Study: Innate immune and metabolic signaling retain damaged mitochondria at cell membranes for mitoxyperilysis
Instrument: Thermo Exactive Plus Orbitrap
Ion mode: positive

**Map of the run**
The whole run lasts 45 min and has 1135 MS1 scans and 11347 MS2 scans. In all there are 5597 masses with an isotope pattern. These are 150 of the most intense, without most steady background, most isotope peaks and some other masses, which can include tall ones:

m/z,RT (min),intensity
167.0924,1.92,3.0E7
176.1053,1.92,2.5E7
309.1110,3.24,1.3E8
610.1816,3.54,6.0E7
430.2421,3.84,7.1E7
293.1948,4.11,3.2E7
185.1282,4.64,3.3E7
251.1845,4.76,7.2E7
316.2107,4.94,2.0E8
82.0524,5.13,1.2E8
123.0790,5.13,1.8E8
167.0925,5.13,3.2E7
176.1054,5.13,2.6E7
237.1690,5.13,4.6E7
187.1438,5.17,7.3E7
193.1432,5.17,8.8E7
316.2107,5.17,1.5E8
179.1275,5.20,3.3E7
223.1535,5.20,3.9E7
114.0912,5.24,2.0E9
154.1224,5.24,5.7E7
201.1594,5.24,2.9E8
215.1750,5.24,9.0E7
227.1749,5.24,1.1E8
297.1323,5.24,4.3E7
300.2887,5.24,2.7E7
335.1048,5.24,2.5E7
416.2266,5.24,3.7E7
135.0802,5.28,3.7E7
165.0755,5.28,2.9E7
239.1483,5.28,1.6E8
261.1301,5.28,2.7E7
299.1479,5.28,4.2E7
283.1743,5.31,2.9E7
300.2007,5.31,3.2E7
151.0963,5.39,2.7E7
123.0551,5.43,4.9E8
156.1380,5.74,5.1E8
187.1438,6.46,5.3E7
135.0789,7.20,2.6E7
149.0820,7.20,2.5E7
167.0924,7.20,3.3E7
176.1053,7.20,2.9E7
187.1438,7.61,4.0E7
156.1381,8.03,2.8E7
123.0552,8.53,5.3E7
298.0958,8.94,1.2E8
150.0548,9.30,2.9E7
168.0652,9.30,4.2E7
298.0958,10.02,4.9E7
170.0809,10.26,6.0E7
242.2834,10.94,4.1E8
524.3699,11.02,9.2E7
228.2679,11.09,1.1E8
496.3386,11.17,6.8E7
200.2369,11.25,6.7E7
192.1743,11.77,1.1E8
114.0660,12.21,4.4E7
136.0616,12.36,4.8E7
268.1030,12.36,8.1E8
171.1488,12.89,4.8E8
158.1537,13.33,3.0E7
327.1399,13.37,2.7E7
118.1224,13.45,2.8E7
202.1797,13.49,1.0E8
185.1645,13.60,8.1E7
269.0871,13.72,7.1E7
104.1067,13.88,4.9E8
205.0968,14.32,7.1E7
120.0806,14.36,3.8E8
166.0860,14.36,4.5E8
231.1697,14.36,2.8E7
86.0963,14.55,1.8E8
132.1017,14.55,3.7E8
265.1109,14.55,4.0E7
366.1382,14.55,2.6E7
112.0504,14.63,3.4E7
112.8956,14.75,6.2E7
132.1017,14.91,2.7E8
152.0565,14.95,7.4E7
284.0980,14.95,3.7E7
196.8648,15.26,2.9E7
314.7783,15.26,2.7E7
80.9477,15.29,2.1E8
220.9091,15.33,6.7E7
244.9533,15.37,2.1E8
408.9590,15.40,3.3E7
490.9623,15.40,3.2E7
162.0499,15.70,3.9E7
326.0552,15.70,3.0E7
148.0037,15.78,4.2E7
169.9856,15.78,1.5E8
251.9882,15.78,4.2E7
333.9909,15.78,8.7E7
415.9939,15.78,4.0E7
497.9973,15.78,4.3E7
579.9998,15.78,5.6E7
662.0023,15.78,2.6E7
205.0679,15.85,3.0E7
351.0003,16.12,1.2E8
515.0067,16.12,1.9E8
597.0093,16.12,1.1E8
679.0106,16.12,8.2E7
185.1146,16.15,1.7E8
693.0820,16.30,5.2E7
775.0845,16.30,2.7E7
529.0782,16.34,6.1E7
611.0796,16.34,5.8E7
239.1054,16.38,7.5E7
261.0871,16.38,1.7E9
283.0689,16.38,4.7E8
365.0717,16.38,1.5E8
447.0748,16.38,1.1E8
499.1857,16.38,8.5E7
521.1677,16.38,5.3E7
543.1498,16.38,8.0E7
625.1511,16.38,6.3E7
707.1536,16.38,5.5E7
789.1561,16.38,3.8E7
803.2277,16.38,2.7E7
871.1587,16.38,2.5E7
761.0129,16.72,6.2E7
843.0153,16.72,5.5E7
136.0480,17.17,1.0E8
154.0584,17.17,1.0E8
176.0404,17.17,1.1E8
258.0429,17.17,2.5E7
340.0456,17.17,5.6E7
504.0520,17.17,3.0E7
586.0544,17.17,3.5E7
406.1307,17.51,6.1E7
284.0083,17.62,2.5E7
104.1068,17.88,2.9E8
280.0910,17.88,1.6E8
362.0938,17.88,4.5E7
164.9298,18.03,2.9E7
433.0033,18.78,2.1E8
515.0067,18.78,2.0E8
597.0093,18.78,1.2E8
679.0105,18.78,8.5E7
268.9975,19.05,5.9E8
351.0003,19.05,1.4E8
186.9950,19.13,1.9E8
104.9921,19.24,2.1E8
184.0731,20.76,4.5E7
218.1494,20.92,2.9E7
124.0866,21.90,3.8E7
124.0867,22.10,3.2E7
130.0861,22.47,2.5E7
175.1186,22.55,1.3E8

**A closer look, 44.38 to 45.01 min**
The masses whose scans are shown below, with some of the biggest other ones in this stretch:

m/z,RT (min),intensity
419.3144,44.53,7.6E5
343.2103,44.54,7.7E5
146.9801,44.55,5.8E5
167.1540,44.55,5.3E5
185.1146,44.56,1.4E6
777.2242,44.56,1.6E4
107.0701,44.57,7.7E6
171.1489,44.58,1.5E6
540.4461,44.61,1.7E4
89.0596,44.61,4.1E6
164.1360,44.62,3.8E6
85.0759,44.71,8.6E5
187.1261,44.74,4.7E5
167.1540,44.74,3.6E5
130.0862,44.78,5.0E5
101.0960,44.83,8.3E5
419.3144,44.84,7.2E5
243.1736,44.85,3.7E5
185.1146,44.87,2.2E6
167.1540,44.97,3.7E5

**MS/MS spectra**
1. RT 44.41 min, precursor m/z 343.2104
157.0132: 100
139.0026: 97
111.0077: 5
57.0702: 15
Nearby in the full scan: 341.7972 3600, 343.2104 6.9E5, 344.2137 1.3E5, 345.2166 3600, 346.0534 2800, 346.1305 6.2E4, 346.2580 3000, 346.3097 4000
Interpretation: Assigned ions: 157.0132 C6H5O5+, 111.0077 C5H3O3+, 57.0702 C4H9+. [M+H]+ of C18H30O6; a weak lead is tributyl (Z)-prop-1-ene-1,2,3-tricarboxylate, CCCCOC(=O)C=C(CC(=O)OCCCC)C(=O)OCCCC or something close to it. Likely class: Carboxylic acids and derivatives.

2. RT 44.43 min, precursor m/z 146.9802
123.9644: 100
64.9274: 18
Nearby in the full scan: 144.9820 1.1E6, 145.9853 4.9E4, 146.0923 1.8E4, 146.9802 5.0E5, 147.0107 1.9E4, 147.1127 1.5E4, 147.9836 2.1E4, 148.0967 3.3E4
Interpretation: Reads as magnesium adduct ion (MgC2H4N2O2Cl+).

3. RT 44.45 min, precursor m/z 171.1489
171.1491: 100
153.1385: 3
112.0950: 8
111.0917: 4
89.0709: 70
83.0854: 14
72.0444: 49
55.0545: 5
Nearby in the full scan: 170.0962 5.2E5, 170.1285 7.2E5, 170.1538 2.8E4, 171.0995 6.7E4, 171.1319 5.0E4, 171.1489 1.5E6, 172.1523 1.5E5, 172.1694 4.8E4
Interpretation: C9H19N2O+; most likely C9H18N2O as [M+H]+. No structure assigned.
Possible structures for C9H18N2O [M+H]+ (probability):
  3-Cyclohexyl-1,1-dimethylurea, CN(C)C(=O)NC1CCCCC1: 0.28
  something else: 0.72

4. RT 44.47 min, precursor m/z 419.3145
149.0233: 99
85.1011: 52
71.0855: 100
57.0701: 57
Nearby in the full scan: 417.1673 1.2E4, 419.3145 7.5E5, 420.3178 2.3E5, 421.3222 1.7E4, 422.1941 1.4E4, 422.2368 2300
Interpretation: Fragments: 149.0233 C8H5O3+, 85.1011 C6H13+, 71.0855 C5H11+, 57.0701 C4H9+. Level 4: C26H43O4+.

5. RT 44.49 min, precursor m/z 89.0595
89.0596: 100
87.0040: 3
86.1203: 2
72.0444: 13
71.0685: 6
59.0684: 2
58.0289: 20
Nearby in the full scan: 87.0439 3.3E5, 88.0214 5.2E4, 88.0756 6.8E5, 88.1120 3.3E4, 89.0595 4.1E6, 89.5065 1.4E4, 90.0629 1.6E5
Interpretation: Ion formula probably C4H9O2+. May be an in-source fragment.

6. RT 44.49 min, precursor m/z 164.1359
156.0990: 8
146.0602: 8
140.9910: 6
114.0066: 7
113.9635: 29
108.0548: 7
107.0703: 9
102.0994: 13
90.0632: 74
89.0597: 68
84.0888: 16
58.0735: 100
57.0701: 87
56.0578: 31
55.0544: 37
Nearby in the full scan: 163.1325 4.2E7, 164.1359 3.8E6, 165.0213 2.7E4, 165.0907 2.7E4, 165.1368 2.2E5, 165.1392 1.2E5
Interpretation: No formula scored well. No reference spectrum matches.

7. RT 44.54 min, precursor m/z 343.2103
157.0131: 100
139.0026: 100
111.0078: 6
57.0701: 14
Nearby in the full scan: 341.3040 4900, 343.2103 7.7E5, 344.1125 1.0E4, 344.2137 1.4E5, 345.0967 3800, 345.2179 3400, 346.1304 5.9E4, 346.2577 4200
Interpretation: [M+H]+ of C18H30O6; a weak lead is tributyl (Z)-prop-1-ene-1,2,3-tricarboxylate, CCCCOC(=O)C=C(CC(=O)OCCCC)C(=O)OCCCC or something close to it. Likely class: Carboxylic acids and derivatives.

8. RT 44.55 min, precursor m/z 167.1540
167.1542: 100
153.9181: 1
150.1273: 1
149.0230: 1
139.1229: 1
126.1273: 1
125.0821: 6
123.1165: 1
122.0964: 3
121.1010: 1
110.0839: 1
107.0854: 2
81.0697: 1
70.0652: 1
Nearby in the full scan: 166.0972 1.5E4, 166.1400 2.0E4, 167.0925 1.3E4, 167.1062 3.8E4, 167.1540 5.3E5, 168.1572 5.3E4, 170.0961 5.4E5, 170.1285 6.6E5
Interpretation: Neutral losses: NH3 to 150.1273, C2H4 to 139.1229, C2H7N to 122.0964. Peaks explained: 126.1273 C8H16N+, 122.0964 C8H12N+, 121.1010 C9H13+, 107.0854 C8H11+. Ion formula probably C10H19N2+.

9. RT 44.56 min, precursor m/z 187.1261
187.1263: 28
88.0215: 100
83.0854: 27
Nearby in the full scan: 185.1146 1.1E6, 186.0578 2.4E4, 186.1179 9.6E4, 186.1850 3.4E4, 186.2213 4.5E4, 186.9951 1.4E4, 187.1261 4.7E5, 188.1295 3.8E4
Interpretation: [M+H]+ of C9H18N2S, probably 3-cyclohexyl-1,1-dimethylthiourea, CN(C)C(=S)NC1CCCCC1.
Possible structures for C9H18N2S [M+H]+ (probability):
  3-cyclohexyl-1,1-dimethylthiourea, CN(C)C(=S)NC1CCCCC1: 0.75
  something else: 0.25

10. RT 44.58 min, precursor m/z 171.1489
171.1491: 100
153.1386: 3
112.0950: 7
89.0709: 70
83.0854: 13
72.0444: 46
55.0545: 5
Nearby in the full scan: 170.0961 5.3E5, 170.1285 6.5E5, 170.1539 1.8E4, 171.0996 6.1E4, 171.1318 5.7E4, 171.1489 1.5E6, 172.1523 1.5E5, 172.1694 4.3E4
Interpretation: C9H19N2O+; most likely C9H18N2O as [M+H]+. No structure assigned.
Possible structures for C9H18N2O [M+H]+ (probability):
  3-Cyclohexyl-1,1-dimethylurea, CN(C)C(=O)NC1CCCCC1: 0.28
  something else: 0.72

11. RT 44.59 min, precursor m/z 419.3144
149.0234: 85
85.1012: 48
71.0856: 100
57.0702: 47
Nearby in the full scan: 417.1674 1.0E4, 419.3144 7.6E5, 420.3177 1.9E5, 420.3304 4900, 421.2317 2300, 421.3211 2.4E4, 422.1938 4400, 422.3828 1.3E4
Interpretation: Level 4: C26H42O4 | [M+H]+.

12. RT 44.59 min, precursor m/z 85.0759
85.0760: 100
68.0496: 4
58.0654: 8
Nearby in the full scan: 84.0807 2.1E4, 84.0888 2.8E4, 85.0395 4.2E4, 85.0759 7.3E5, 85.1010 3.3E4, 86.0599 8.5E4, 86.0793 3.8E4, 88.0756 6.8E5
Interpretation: Neutral losses: NH3 to 68.0496, HCN to 58.0654. Peaks explained: 68.0496 C4H6N+, 58.0654 C3H8N+. C4H9N2+; most likely C4H8N2 as [M+H]+. No structure assigned.
Possible structures for C4H8N2 [M+H]+ (probability):
  4-aminobutanenitrile, N#CCCCN: 0.06
  2-methylpropane-1,3-diimine, CC(C=N)C=N: 0.04
  something else: 0.90

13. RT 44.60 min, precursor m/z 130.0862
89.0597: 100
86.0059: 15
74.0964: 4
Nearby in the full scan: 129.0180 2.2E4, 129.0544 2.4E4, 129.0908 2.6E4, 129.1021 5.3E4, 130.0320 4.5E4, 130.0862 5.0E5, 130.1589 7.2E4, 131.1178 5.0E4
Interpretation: The ion is C6H12NO2+.

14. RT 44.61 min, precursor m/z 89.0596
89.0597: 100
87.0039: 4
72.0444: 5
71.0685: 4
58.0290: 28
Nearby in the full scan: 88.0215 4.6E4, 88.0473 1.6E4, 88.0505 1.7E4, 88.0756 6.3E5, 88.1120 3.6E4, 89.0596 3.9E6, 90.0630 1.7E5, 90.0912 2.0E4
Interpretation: Ion formula probably C4H9O2+. May be an in-source fragment.

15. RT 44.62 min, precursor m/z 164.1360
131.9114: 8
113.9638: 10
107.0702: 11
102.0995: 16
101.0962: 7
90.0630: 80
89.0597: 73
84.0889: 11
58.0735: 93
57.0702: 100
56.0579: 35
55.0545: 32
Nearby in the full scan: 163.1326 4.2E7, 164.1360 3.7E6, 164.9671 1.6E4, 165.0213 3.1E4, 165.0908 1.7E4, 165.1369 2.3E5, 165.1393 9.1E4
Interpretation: No formula scored well. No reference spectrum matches.

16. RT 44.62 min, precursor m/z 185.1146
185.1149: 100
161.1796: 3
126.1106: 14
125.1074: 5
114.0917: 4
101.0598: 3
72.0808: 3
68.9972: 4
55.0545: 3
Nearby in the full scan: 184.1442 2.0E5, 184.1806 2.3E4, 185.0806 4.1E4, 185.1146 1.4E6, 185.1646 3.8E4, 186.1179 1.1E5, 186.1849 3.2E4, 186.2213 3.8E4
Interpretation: Fragments with one fitting formula: 125.1074 C7H13N2+, 114.0917 C6H12NO+. No formula scored well. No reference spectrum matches.

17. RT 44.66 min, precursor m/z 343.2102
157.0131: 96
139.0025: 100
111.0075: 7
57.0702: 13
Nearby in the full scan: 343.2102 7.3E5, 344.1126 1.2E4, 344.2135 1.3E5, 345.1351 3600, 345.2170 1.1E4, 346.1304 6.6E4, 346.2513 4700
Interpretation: Fragment formulas: 157.0131 C6H5O5+, 57.0702 C4H9+. [M+H]+ of C18H30O6; a weak lead is tributyl (Z)-prop-1-ene-1,2,3-tricarboxylate, CCCCOC(=O)C=C(CC(=O)OCCCC)C(=O)OCCCC or something close to it.

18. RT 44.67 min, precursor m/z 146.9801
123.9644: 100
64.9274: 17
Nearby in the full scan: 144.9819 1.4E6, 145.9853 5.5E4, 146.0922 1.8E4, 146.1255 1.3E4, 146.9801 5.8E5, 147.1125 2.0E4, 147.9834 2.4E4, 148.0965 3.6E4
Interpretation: Reads as magnesium adduct ion (MgC2H4N2O2Cl+).

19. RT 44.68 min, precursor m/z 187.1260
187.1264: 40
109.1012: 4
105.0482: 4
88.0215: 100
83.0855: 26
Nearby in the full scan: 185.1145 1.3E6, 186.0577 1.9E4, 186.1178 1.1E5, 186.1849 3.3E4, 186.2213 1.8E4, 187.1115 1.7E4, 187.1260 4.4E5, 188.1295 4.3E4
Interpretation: Peaks explained: 105.0482 C3H9N2S+, 88.0215 C3H6NS+, 83.0855 C6H11+. [M+H]+ of C9H18N2S, probably 3-cyclohexyl-1,1-dimethylthiourea, CN(C)C(=S)NC1CCCCC1.
Possible structures for C9H18N2S [M+H]+ (probability):
  3-cyclohexyl-1,1-dimethylthiourea, CN(C)C(=S)NC1CCCCC1: 0.74
  something else: 0.26

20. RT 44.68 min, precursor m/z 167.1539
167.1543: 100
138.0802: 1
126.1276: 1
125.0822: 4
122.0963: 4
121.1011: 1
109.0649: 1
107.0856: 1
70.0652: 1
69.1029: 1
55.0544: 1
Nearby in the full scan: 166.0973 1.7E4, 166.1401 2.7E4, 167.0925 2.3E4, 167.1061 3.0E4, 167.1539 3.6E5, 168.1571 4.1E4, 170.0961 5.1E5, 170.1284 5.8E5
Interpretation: Neutral losses: C2H7N to 122.0963. Fragment formulas: 122.0963 C8H12N+, 121.1011 C9H13+, 107.0856 C8H11+. Ion formula probably C10H19N2+.

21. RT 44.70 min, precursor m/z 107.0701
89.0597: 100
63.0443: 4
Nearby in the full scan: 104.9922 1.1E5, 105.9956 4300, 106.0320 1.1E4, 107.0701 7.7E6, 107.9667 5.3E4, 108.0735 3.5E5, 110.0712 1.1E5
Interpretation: Neutral losses: H2O to 89.0597. [M+H]+ of C4H10O3, probably Diethylene glycol, OCCOCCO.
Possible structures for C4H10O3 [M+H]+ (probability):
  Diethylene glycol, OCCOCCO: 0.71
  something else: 0.29

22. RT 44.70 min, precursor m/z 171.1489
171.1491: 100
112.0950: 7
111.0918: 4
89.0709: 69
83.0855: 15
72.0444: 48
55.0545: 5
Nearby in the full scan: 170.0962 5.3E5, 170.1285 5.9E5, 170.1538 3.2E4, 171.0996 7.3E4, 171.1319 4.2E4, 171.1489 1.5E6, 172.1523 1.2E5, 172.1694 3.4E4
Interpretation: C9H19N2O+; most likely C9H18N2O as [M+H]+. No structure assigned.
Possible structures for C9H18N2O [M+H]+ (probability):
  3-Cyclohexyl-1,1-dimethylurea, CN(C)C(=O)NC1CCCCC1: 0.28
  something else: 0.72

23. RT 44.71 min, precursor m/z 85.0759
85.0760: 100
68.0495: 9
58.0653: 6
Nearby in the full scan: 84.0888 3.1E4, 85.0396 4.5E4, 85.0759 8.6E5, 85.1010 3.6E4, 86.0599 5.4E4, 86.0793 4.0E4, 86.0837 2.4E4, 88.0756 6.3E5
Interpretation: Neutral losses: NH3 to 68.0495, HCN to 58.0653. C4H9N2+; most likely C4H8N2 as [M+H]+. No structure assigned.
Possible structures for C4H8N2 [M+H]+ (probability):
  4-aminobutanenitrile, N#CCCCN: 0.06
  2-methylpropane-1,3-diimine, CC(C=N)C=N: 0.04
  something else: 0.90

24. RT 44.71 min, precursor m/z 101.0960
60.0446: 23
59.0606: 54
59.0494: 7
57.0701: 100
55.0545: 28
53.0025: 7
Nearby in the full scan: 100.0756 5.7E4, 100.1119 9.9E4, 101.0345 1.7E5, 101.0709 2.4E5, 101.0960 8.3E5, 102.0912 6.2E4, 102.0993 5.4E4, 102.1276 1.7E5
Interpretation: Fragment formulas: 59.0494 C3H7O+, 57.0701 C4H9+, 55.0545 C4H7+. C6H13O+; most likely C6H12O as [M+H]+. No structure assigned. Likely class: Organooxygen compounds.
Possible structures (probability):
  n-Butyl vinyl ether, C=COCCCC as [M+H]+: 0.16
  2-Butoxyethanol, CCCCOCCO as [M+H-H2O]+: 0.04
  1-ethenoxy-2-methylpropane, C=COCC(C)C as [M+H]+: 0.04
  3-methylpentanal, CCC(C)CC=O as [M+H]+: 0.03
  3,3-Dimethylbutyraldehyde, CC(C)(C)CC=O as [M+H]+: 0.03
  something else: 0.70

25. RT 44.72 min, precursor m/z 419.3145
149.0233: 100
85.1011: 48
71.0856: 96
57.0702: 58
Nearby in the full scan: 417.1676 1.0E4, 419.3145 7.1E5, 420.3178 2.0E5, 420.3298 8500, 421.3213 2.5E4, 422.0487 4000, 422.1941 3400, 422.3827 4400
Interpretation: Fragment formulas: 149.0233 C8H5O3+, 85.1011 C6H13+, 71.0856 C5H11+, 57.0702 C4H9+. Precursor ion composition C26H43O4+; no structure assigned.

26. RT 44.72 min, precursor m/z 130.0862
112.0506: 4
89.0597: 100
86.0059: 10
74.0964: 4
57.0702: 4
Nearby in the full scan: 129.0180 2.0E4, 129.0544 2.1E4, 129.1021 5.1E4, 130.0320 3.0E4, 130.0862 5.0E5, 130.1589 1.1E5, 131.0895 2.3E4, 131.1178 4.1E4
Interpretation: Assigned product ions: 89.0597 C4H9O2+, 74.0964 C4H12N+. The ion is C6H12NO2+.

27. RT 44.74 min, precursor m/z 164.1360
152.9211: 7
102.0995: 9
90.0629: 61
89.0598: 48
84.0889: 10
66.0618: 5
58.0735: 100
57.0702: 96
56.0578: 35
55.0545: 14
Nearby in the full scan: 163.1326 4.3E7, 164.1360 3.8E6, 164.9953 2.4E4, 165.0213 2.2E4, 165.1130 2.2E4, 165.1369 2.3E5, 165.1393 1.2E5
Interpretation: No formula scored well. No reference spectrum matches.

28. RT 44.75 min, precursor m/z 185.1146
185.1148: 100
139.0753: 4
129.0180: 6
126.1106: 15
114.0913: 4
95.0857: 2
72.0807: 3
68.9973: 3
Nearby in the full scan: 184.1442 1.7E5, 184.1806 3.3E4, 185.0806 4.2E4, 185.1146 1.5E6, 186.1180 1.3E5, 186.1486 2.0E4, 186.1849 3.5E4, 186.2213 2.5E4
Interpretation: Fragments with one fitting formula: 114.0913 C6H12NO+. No formula scored well. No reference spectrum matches.

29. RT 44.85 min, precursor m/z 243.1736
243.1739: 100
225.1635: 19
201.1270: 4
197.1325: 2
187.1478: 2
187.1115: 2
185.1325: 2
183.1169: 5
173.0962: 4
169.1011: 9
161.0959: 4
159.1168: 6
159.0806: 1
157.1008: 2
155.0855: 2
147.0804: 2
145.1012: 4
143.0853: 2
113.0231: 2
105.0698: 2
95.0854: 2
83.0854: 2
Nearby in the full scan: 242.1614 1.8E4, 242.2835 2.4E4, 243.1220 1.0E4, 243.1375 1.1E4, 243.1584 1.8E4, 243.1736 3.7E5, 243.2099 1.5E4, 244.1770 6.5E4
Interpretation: The ion is C17H23O+.
Possible structures (probability):
  falcarindiol, C=CC(O)C#CC#CC(O)C=CCCCCCCC as [M+H-H2O]+: 0.08
  1,1,4a,6-tetramethyl-2,3,4,9a-tetrahydrofluoren-9-one, Cc1ccc2c(c1)C1(C)CCCC(C)(C)C1C2=O as [M+H]+: 0.05
  something else: 0.87

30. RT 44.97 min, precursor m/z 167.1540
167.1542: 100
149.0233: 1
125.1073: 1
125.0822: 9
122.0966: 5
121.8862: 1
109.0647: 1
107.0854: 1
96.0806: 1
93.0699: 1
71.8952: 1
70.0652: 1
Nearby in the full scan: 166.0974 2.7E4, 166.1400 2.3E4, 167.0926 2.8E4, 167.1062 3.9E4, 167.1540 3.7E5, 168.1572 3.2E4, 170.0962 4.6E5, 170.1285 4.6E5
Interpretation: Neutral losses: C2H7N to 122.0966. Fragment formulas: 125.1073 C7H13N2+, 122.0966 C8H12N+, 107.0854 C8H11+, 93.0699 C7H9+. Ion formula probably C10H19N2+.

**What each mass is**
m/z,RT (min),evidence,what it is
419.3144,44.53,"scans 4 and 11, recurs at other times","probably C26H42O4 [M+H]+ (perhaps background, or a peak's tail)"
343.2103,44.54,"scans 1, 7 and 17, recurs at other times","tentatively tributyl (Z)-prop-1-ene-1,2,3-tricarboxylate or an isomer, C18H30O6 [M+H]+, usually a lab contaminant (perhaps background, or a peak's tail)"
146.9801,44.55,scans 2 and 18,probably a magnesium adduct ion
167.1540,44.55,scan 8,tentatively C10H19N2+
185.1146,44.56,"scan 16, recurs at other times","unknown (perhaps background, or a peak's tail)"
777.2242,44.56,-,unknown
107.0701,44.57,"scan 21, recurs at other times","likely Diethylene glycol, C4H10O3 [M+H]+, usually a lab contaminant (perhaps background, or a peak's tail)"
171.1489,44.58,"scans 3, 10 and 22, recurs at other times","probably C9H18N2O [M+H]+ (perhaps background, or a peak's tail)"
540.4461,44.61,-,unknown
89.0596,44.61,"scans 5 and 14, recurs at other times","tentatively C4H9O2+ (perhaps background, or a peak's tail)"
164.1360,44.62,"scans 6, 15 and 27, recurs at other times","unknown (perhaps background, or a peak's tail)"
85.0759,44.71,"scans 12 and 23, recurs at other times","probably C4H8N2 [M+H]+ (perhaps background, or a peak's tail)"
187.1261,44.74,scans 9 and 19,"likely 3-cyclohexyl-1,1-dimethylthiourea, C9H18N2S [M+H]+"
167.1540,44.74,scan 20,tentatively C10H19N2+
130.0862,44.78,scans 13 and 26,C6H12NO2+
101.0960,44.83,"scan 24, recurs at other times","probably C6H12O [M+H]+ (perhaps background, or a peak's tail)"
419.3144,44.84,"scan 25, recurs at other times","C26H43O4+ (perhaps background, or a peak's tail)"
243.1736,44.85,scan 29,C17H23O+
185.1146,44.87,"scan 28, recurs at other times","unknown (perhaps background, or a peak's tail)"
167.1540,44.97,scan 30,tentatively C10H19N2+